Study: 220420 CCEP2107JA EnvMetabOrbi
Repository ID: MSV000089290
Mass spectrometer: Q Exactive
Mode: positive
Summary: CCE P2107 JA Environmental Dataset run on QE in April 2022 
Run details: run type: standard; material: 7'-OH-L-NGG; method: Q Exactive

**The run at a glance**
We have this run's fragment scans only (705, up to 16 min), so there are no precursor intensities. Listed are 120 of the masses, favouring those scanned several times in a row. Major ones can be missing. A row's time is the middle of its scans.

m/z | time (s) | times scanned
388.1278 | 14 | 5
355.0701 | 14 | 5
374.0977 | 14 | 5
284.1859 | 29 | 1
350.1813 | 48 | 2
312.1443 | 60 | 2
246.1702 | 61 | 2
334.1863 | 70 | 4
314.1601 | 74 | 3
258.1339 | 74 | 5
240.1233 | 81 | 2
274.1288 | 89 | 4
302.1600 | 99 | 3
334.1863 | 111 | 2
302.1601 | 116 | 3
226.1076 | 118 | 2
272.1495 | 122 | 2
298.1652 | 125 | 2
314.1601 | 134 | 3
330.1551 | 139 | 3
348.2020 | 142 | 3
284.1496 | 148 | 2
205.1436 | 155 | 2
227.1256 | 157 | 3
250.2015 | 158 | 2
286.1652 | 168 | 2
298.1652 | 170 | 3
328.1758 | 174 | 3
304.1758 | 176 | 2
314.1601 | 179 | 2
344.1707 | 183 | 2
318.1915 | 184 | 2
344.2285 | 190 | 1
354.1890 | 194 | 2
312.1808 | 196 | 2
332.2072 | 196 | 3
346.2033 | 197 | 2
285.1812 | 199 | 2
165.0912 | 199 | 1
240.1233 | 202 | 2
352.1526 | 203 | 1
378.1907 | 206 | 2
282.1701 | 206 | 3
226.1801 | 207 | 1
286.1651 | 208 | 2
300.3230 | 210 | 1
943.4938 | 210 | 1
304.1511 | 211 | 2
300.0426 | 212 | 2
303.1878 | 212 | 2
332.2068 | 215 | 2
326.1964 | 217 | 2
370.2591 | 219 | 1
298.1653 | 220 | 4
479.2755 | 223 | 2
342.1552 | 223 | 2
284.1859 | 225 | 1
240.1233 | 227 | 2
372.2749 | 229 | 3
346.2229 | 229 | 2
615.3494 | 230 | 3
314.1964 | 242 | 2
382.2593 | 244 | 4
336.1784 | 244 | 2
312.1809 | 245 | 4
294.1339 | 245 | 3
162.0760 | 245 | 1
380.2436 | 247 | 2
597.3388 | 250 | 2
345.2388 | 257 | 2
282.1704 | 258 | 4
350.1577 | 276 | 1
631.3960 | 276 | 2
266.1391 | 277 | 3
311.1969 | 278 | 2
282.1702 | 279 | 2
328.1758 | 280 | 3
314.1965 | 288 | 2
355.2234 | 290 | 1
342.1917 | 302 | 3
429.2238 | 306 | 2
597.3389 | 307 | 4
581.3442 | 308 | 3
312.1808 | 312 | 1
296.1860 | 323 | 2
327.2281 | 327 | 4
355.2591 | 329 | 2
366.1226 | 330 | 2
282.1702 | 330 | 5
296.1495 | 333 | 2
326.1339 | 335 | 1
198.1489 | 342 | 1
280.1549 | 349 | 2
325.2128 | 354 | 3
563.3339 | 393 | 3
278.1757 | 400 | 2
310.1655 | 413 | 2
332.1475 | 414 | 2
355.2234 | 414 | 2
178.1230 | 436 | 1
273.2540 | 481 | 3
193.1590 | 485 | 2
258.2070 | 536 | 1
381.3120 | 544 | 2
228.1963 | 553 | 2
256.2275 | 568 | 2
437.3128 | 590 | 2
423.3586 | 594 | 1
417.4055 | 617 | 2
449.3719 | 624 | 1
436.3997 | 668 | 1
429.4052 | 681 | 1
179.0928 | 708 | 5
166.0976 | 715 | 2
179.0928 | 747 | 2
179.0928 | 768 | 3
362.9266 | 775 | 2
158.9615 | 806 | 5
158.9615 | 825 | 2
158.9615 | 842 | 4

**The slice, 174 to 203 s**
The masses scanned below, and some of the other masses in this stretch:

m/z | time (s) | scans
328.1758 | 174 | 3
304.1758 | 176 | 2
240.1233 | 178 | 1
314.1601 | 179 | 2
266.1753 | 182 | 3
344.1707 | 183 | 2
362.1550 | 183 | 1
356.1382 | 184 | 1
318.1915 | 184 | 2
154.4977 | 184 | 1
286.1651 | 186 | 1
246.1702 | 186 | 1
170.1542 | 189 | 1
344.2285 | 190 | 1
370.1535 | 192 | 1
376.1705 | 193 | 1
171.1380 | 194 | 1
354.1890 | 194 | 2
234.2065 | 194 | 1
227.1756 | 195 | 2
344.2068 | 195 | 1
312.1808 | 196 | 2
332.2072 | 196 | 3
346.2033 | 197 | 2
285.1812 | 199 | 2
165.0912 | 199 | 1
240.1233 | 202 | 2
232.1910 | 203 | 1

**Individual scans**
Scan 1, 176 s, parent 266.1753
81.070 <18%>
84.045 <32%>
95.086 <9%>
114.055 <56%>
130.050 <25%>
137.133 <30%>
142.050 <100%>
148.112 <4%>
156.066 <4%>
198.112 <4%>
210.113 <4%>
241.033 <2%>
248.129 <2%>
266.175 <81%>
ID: Ion formula C15H24NO3+; adduct and structure open. Estimated probability 1.00.
Peaks: 266.175 C15H24NO3+ (precursor); 210.113 C11H16NO3+; 198.112 C10H16NO3+; 156.066 C7H10NO3+; 142.050 C6H8NO3+; 137.133 C10H17+; 114.055 C5H8NO2+; 95.086 C7H11+; 84.045 C4H6NO+; 81.070 C6H9+

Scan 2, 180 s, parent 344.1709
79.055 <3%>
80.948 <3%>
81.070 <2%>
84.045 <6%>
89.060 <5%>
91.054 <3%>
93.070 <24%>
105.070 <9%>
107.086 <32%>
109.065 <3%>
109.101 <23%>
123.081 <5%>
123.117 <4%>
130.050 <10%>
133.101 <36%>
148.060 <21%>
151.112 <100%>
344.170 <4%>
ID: Ion C16H26NO7+, likely [M+H]+ of C16H25NO7; structure open. Estimated probability 0.82.
Peaks: 344.170 C16H26NO7+ (precursor); 151.112 C10H15O+; 148.060 C5H10NO4+; 133.101 C10H13+; 123.081 C8H11O+; 109.101 C8H13+; 107.086 C8H11+; 105.070 C8H9+; 93.070 C7H9+; 89.060 C4H9O2+; 84.045 C4H6NO+

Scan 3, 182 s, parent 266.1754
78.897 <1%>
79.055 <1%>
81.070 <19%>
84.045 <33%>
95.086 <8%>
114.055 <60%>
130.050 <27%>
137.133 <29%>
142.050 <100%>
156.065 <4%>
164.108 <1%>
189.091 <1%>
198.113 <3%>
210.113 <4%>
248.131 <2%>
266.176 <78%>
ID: Ion formula C15H24NO3+; adduct and structure open. Estimated probability 1.00.
Peaks: 266.176 C15H24NO3+ (precursor); 156.065 C7H10NO3+; 142.050 C6H8NO3+; 137.133 C10H17+; 114.055 C5H8NO2+; 95.086 C7H11+; 84.045 C4H6NO+; 81.070 C6H9+

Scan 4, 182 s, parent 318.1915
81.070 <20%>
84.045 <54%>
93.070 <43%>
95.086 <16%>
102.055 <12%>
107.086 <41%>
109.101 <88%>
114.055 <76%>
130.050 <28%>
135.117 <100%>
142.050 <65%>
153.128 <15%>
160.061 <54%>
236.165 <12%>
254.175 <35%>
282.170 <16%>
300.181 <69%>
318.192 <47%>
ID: Ion C15H28NO6+, likely [M+H]+ of C15H27NO6; structure open. Estimated probability 0.97.
Peaks: 318.192 C15H28NO6+ (precursor); 300.181 C15H26NO5+; 282.170 C15H24NO4+; 254.175 C14H24NO3+; 236.165 C14H22NO2+; 160.061 C6H10NO4+; 153.128 C10H17O+; 142.050 C6H8NO3+; 135.117 C10H15+; 114.055 C5H8NO2+; 109.101 C8H13+; 107.086 C8H11+; 102.055 C4H8NO2+; 95.086 C7H11+; 93.070 C7H9+; 84.045 C4H6NO+; 81.070 C6H9+

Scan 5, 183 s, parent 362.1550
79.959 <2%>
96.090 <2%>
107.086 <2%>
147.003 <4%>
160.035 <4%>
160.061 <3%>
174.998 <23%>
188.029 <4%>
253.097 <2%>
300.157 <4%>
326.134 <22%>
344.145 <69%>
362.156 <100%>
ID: Appears at about the same time as scan 4, and the two masses fit one molecule, C15H27NO6, as [M+H]+ there and [M+2Na-H]+ here. Without that clue: Mass differences fit H2O to 344.145, 2 H2O to 326.134. Ranked ion formulas (unconfirmed): C16H29NO4PS+ 0.22.

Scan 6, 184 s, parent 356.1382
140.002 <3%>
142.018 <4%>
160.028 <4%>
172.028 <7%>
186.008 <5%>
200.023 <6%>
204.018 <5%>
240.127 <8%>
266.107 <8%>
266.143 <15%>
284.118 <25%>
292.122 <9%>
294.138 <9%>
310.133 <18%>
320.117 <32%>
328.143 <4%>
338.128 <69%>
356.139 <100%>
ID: Mass differences fit H2O to 338.128, 2 H2O to 320.117, CH2O2 to 310.133, CH2O2 + H2O to 292.122.

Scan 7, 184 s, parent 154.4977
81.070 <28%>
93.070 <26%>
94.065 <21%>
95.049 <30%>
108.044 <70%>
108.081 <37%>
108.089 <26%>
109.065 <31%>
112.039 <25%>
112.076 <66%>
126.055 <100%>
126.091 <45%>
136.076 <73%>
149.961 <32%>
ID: Unassigned.

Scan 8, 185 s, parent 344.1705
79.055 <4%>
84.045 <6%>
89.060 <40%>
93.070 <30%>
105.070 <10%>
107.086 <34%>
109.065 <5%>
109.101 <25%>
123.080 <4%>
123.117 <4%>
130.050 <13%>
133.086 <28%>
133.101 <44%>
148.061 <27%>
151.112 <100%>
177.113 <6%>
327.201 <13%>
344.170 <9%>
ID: Ion C16H26NO7+, likely [M+H]+ of C16H25NO7; structure open. Estimated probability 0.81.
Peaks: 344.170 C16H26NO7+ (precursor); 177.113 C8H17O4+; 151.112 C10H15O+; 148.061 C5H10NO4+; 133.101 C10H13+; 133.086 C6H13O3+; 109.101 C8H13+; 109.065 C7H9O+; 107.086 C8H11+; 105.070 C8H9+; 93.070 C7H9+; 89.060 C4H9O2+; 84.045 C4H6NO+

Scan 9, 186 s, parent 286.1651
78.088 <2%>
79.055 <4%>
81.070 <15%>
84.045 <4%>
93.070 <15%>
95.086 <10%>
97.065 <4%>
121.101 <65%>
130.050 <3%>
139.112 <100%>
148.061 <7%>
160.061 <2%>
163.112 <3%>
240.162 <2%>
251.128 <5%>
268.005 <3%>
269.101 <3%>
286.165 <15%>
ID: Ion formula C14H24NO5+; adduct and structure open. Estimated probability 1.00.
Peaks: 286.165 C14H24NO5+ (precursor); 251.128 C14H19O4+; 148.061 C5H10NO4+; 139.112 C9H15O+; 121.101 C9H13+; 95.086 C7H11+; 93.070 C7H9+; 84.045 C4H6NO+; 81.070 C6H9+

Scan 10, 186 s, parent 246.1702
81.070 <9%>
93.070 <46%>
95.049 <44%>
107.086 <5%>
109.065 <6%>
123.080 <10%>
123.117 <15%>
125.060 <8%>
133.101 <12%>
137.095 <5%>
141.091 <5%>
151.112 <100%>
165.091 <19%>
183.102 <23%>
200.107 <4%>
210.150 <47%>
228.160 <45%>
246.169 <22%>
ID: Ion formula C12H24NO4+; adduct and structure open. Estimated probability 1.00.
Peaks: 246.169 C12H24NO4+ (precursor); 228.160 C12H22NO3+; 210.150 C12H20NO2+; 183.102 C10H15O3+; 165.091 C10H13O2+; 151.112 C10H15O+; 141.091 C8H13O2+; 137.095 C9H13O+; 133.101 C10H13+; 125.060 C7H9O2+; 123.117 C9H15+; 123.080 C8H11O+; 109.065 C7H9O+; 107.086 C8H11+; 95.049 C6H7O+; 93.070 C7H9+; 81.070 C6H9+

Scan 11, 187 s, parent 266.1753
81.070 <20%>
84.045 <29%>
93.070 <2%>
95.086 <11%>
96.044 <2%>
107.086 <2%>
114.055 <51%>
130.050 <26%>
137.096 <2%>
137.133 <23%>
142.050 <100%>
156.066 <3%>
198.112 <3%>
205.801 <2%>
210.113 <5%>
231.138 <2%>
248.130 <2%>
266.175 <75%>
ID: Ion C15H24NO3+, likely [M+H]+ of C15H23NO3; structure open. Estimated probability 0.88.
Peaks: 266.175 C15H24NO3+ (precursor); 210.113 C11H16NO3+; 142.050 C6H8NO3+; 137.133 C10H17+; 114.055 C5H8NO2+; 95.086 C7H11+; 84.045 C4H6NO+; 81.070 C6H9+
Possible structures (probability): CC(C)=CCCC(C)=CCN1C(=O)CCC1C(=O)O as [M+H]+ (in silico): 16%; N-geranyl-L-glutamic acid, CC(C)=CCCC(C)=CCNC(CCC(=O)O)C(=O)O as [M+H-H2O]+: 9%; CC(C)=CCCC(C)=CCN1CC(C(=O)O)CC1=O as [M+H]+: 4%; none of these: 71%

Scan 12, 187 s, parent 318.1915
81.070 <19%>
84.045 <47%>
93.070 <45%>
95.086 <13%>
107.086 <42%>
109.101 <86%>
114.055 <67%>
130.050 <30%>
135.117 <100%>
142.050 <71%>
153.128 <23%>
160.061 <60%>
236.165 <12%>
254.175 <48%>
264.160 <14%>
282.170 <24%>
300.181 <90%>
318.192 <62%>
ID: Ion C15H28NO6+, likely [M+H]+ of C15H27NO6; structure open. Estimated probability 0.97.
Peaks: 318.192 C15H28NO6+ (precursor); 300.181 C15H26NO5+; 282.170 C15H24NO4+; 264.160 C15H22NO3+; 254.175 C14H24NO3+; 236.165 C14H22NO2+; 160.061 C6H10NO4+; 153.128 C10H17O+; 142.050 C6H8NO3+; 135.117 C10H15+; 114.055 C5H8NO2+; 109.101 C8H13+; 107.086 C8H11+; 95.086 C7H11+; 93.070 C7H9+; 84.045 C4H6NO+; 81.070 C6H9+

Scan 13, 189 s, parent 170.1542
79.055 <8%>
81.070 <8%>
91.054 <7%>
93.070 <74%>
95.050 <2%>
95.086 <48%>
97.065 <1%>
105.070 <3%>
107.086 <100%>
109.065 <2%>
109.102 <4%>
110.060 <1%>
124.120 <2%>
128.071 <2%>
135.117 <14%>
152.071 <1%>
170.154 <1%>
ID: Ion formula C10H20NO+; adduct and structure open. Estimated probability 1.00.
Peaks: 170.154 C10H20NO+ (precursor); 135.117 C10H15+; 107.086 C8H11+; 95.086 C7H11+; 93.070 C7H9+; 91.054 C7H7+; 81.070 C6H9+; 79.055 C6H7+

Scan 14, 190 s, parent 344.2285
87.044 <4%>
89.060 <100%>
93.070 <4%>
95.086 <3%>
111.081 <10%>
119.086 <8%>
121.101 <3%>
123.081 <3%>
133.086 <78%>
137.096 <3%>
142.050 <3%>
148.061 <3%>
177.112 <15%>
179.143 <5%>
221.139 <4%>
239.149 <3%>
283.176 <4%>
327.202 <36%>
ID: [M+NH4]+ of C14H30O8: heptaethylene glycol, OCCOCCOCCOCCOCCOCCOCCO. Estimated probability 0.93. Likely class: Organooxygen compounds.
Peaks: 327.202 C14H31O8+; 179.143 C12H19O+; 177.112 C8H17O4+ from *CCOCCOCCOCCO; 133.086 C6H13O3+ from *CCOCCOCCO; 119.086 C9H11+; 111.081 C7H11O+; 89.060 C4H9O2+ from *CCOCCO
Possible structures for C14H30O8 [M+NH4]+ (probability): heptaethylene glycol, OCCOCCOCCOCCOCCOCCOCCO: 93%; none of these: 7%

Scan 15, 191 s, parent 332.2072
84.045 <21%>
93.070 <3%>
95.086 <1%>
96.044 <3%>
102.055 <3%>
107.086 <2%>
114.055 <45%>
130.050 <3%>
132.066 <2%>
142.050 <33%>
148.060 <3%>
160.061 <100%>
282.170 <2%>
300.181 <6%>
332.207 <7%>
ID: Ion C16H30NO6+, likely [M+H]+ of C16H29NO6; structure open. Estimated probability 0.99.
Peaks: 332.207 C16H30NO6+ (precursor); 300.181 C15H26NO5+; 160.061 C6H10NO4+; 142.050 C6H8NO3+; 114.055 C5H8NO2+; 84.045 C4H6NO+

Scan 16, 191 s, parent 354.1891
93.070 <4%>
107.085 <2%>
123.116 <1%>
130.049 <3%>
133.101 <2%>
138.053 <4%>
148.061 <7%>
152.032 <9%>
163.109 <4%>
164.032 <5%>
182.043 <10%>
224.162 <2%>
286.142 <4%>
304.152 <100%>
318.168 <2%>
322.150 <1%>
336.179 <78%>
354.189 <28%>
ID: Appears at about the same time as scan 15, and the two masses fit one molecule, C16H29NO6, as [M+H]+ there and [M+Na]+ here. That would make the ion C16H29NNaO6+.
Peaks: 354.189 C16H29NNaO6+ (precursor); 336.179 C16H27NNaO5+; 182.043 C6H9NNaO4+; 164.032 C6H7NNaO3+; 163.109 C9H16NaO+; 152.032 C5H7NNaO3+; 148.061 C5H10NO4+

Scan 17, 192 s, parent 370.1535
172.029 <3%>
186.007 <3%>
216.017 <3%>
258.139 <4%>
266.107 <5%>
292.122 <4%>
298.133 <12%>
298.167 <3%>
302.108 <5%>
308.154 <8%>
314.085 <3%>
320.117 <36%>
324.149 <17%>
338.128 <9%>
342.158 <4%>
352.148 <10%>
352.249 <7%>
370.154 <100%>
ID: Mass differences fit CO to 342.158, CH4O to 338.128, CH2O2 to 324.149. Ranked ion formulas (unconfirmed): C14H28NO8S+ 0.25.

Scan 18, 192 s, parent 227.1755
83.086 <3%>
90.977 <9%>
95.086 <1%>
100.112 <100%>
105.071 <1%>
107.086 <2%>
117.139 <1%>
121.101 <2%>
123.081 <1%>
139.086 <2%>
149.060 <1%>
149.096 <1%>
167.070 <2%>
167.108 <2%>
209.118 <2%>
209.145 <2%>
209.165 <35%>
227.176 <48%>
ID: Ion formula C12H23N2O2+; adduct and structure open. Estimated probability 1.00.
Peaks: 227.176 C12H23N2O2+ (precursor); 209.165 C12H21N2O+; 100.112 C6H14N+

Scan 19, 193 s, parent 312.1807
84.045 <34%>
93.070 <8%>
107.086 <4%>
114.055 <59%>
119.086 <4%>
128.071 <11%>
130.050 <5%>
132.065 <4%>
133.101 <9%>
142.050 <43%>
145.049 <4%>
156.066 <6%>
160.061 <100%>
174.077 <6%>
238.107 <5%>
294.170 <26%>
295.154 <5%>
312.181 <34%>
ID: Ion formula C16H26NO5+; adduct and structure open. Estimated probability 0.99.
Peaks: 312.181 C16H26NO5+ (precursor); 295.154 C16H23O5+; 294.170 C16H24NO4+; 238.107 C12H16NO4+; 174.077 C7H12NO4+; 160.061 C6H10NO4+; 156.066 C7H10NO3+; 145.049 C6H9O4+; 142.050 C6H8NO3+; 133.101 C10H13+; 132.065 C5H10NO3+; 128.071 C6H10NO2+; 114.055 C5H8NO2+; 93.070 C7H9+; 84.045 C4H6NO+

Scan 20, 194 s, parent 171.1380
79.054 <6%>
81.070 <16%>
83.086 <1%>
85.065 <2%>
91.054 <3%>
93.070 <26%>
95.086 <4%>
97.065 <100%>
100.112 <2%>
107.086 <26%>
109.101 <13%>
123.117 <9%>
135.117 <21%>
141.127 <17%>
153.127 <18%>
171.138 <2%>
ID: Ion formula C10H19O2+; adduct and structure open. Estimated probability 1.00.
Peaks: 171.138 C10H19O2+ (precursor); 153.127 C10H17O+; 141.127 C9H17O+; 135.117 C10H15+; 123.117 C9H15+; 109.101 C8H13+; 107.086 C8H11+; 97.065 C6H9O+; 95.086 C7H11+; 93.070 C7H9+; 81.070 C6H9+; 79.054 C6H7+

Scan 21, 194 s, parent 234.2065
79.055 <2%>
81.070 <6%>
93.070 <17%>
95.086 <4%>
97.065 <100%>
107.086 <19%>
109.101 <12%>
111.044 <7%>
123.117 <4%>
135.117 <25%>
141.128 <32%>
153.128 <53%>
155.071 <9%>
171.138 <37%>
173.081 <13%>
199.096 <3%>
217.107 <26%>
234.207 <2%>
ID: Ion formula probably C12H28NO3+. Estimated probability 0.84.
Peaks: 234.207 C12H28NO3+ (precursor); 171.138 C10H19O2+; 153.128 C10H17O+; 141.128 C9H17O+; 135.117 C10H15+; 109.101 C8H13+; 107.086 C8H11+; 97.065 C6H9O+; 93.070 C7H9+; 81.070 C6H9+
Possible structures for C12H24O3 [M+NH4]+ (probability): ethyl 10-hydroxydecanoate, CCOC(=O)CCCCCCCCCO: 14%; none of these: 86%

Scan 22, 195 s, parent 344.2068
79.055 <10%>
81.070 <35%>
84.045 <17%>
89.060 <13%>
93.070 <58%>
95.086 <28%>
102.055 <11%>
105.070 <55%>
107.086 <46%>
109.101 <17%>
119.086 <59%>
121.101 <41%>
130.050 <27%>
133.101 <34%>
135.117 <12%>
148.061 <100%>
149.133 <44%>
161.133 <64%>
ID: Ion formula probably C17H30NO6+. Estimated probability 0.84.
Peaks: 161.133 C12H17+; 149.133 C11H17+; 135.117 C10H15+; 133.101 C10H13+; 121.101 C9H13+; 119.086 C9H11+; 109.101 C8H13+; 107.086 C8H11+; 105.070 C8H9+; 95.086 C7H11+; 93.070 C7H9+; 89.060 C4H9O2+; 81.070 C6H9+; 79.055 C6H7+

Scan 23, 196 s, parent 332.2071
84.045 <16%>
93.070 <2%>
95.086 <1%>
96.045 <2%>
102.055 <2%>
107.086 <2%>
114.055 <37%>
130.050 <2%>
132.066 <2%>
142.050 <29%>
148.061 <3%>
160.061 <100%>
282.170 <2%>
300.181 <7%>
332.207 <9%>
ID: Ion C16H30NO6+, likely [M+H]+ of C16H29NO6; structure open. Estimated probability 0.99. Likely class: Carboxylic acids and derivatives.
Peaks: 332.207 C16H30NO6+ (precursor); 300.181 C15H26NO5+; 160.061 C6H10NO4+; 142.050 C6H8NO3+; 114.055 C5H8NO2+; 84.045 C4H6NO+

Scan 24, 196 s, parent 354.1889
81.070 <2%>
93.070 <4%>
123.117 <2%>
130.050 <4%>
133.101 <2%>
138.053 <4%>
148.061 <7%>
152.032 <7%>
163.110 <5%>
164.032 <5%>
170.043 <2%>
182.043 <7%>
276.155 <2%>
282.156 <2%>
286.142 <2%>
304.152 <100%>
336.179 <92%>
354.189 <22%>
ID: Appears at about the same time as scan 15, and the two masses fit one molecule, C16H29NO6, as [M+H]+ there and [M+Na]+ here. So this ion is probably C16H29NNaO6+.
Peaks: 354.189 C16H29NNaO6+ (precursor); 336.179 C16H27NNaO5+; 182.043 C6H9NNaO4+; 164.032 C6H7NNaO3+; 163.110 C9H16NaO+; 152.032 C5H7NNaO3+; 148.061 C5H10NO4+

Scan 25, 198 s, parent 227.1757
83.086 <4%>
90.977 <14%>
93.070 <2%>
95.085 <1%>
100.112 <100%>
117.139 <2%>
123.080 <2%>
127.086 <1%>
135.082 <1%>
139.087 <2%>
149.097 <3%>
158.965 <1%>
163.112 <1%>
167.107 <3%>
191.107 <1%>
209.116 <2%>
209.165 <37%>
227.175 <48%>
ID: Ion formula C12H23N2O2+; adduct and structure open. Estimated probability 1.00.
Peaks: 227.175 C12H23N2O2+ (precursor); 209.165 C12H21N2O+; 100.112 C6H14N+

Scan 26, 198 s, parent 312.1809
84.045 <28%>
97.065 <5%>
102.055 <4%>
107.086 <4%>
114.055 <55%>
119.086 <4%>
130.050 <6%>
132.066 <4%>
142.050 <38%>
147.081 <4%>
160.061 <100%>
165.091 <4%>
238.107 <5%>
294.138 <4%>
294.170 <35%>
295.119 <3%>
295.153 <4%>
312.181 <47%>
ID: Ion formula C16H26NO5+; adduct and structure open. Estimated probability 0.99.
Peaks: 312.181 C16H26NO5+ (precursor); 294.170 C16H24NO4+; 238.107 C12H16NO4+; 160.061 C6H10NO4+; 147.081 C10H11O+; 142.050 C6H8NO3+; 119.086 C9H11+; 114.055 C5H8NO2+; 97.065 C6H9O+; 84.045 C4H6NO+

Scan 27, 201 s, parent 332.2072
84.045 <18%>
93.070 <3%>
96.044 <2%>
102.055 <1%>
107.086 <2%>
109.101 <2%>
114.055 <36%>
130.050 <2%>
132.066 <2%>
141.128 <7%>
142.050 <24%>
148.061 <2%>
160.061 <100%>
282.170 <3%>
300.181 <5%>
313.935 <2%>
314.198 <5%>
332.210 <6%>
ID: Ion C16H30NO6+, likely [M+H]+ of C16H29NO6; structure open. Estimated probability 0.99.
Peaks: 332.210 C16H30NO6+ (precursor); 300.181 C15H26NO5+; 160.061 C6H10NO4+; 142.050 C6H8NO3+; 141.128 C9H17O+; 114.055 C5H8NO2+; 84.045 C4H6NO+

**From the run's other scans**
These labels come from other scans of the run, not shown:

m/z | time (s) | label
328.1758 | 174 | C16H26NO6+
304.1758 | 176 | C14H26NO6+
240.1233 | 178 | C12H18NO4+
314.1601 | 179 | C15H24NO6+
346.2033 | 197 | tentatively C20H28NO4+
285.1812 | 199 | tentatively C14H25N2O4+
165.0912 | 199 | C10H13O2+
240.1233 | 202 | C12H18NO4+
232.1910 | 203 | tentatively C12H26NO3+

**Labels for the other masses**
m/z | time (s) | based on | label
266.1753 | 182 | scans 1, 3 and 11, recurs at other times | probably C15H23NO3 [M+H]+ (perhaps background, or a peak's tail)
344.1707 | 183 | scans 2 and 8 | probably C16H25NO7 [M+H]+
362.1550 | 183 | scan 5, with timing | probably [M+2Na-H]+ of the molecule that gives 318.1915 (C15H27NO6)
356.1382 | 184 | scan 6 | unknown
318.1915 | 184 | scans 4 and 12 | probably C15H27NO6 [M+H]+
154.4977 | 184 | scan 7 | unknown
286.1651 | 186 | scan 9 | C14H24NO5+
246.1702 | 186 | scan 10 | C12H24NO4+
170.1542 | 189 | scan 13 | C10H20NO+
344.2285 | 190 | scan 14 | heptaethylene glycol, C14H30O8 [M+NH4]+, usually a lab contaminant
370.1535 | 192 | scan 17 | unknown
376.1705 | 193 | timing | probably [M+2Na-H]+ of the molecule that gives 332.2072 (C16H29NO6)
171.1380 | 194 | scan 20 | C10H19O2+
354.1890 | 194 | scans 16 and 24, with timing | probably [M+Na]+ of the molecule that gives 332.2072 (C16H29NO6)
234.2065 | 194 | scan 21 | tentatively C12H28NO3+
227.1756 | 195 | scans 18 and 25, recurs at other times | C12H23N2O2+ (perhaps background, or a peak's tail)
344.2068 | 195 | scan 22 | tentatively C17H30NO6+
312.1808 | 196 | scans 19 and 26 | C16H26NO5+
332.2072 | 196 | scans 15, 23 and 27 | probably C16H29NO6 [M+H]+

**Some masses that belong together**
- At 184 s, 2 masses probably come from one molecule, C15H27NO6: 318.1915 [M+H]+ and 362.1550 [M+2Na-H]+.
- At 196 s, 3 masses probably come from one molecule, C16H29NO6: 332.2072 [M+H]+, 354.1890 [M+Na]+ and 376.1705 [M+2Na-H]+.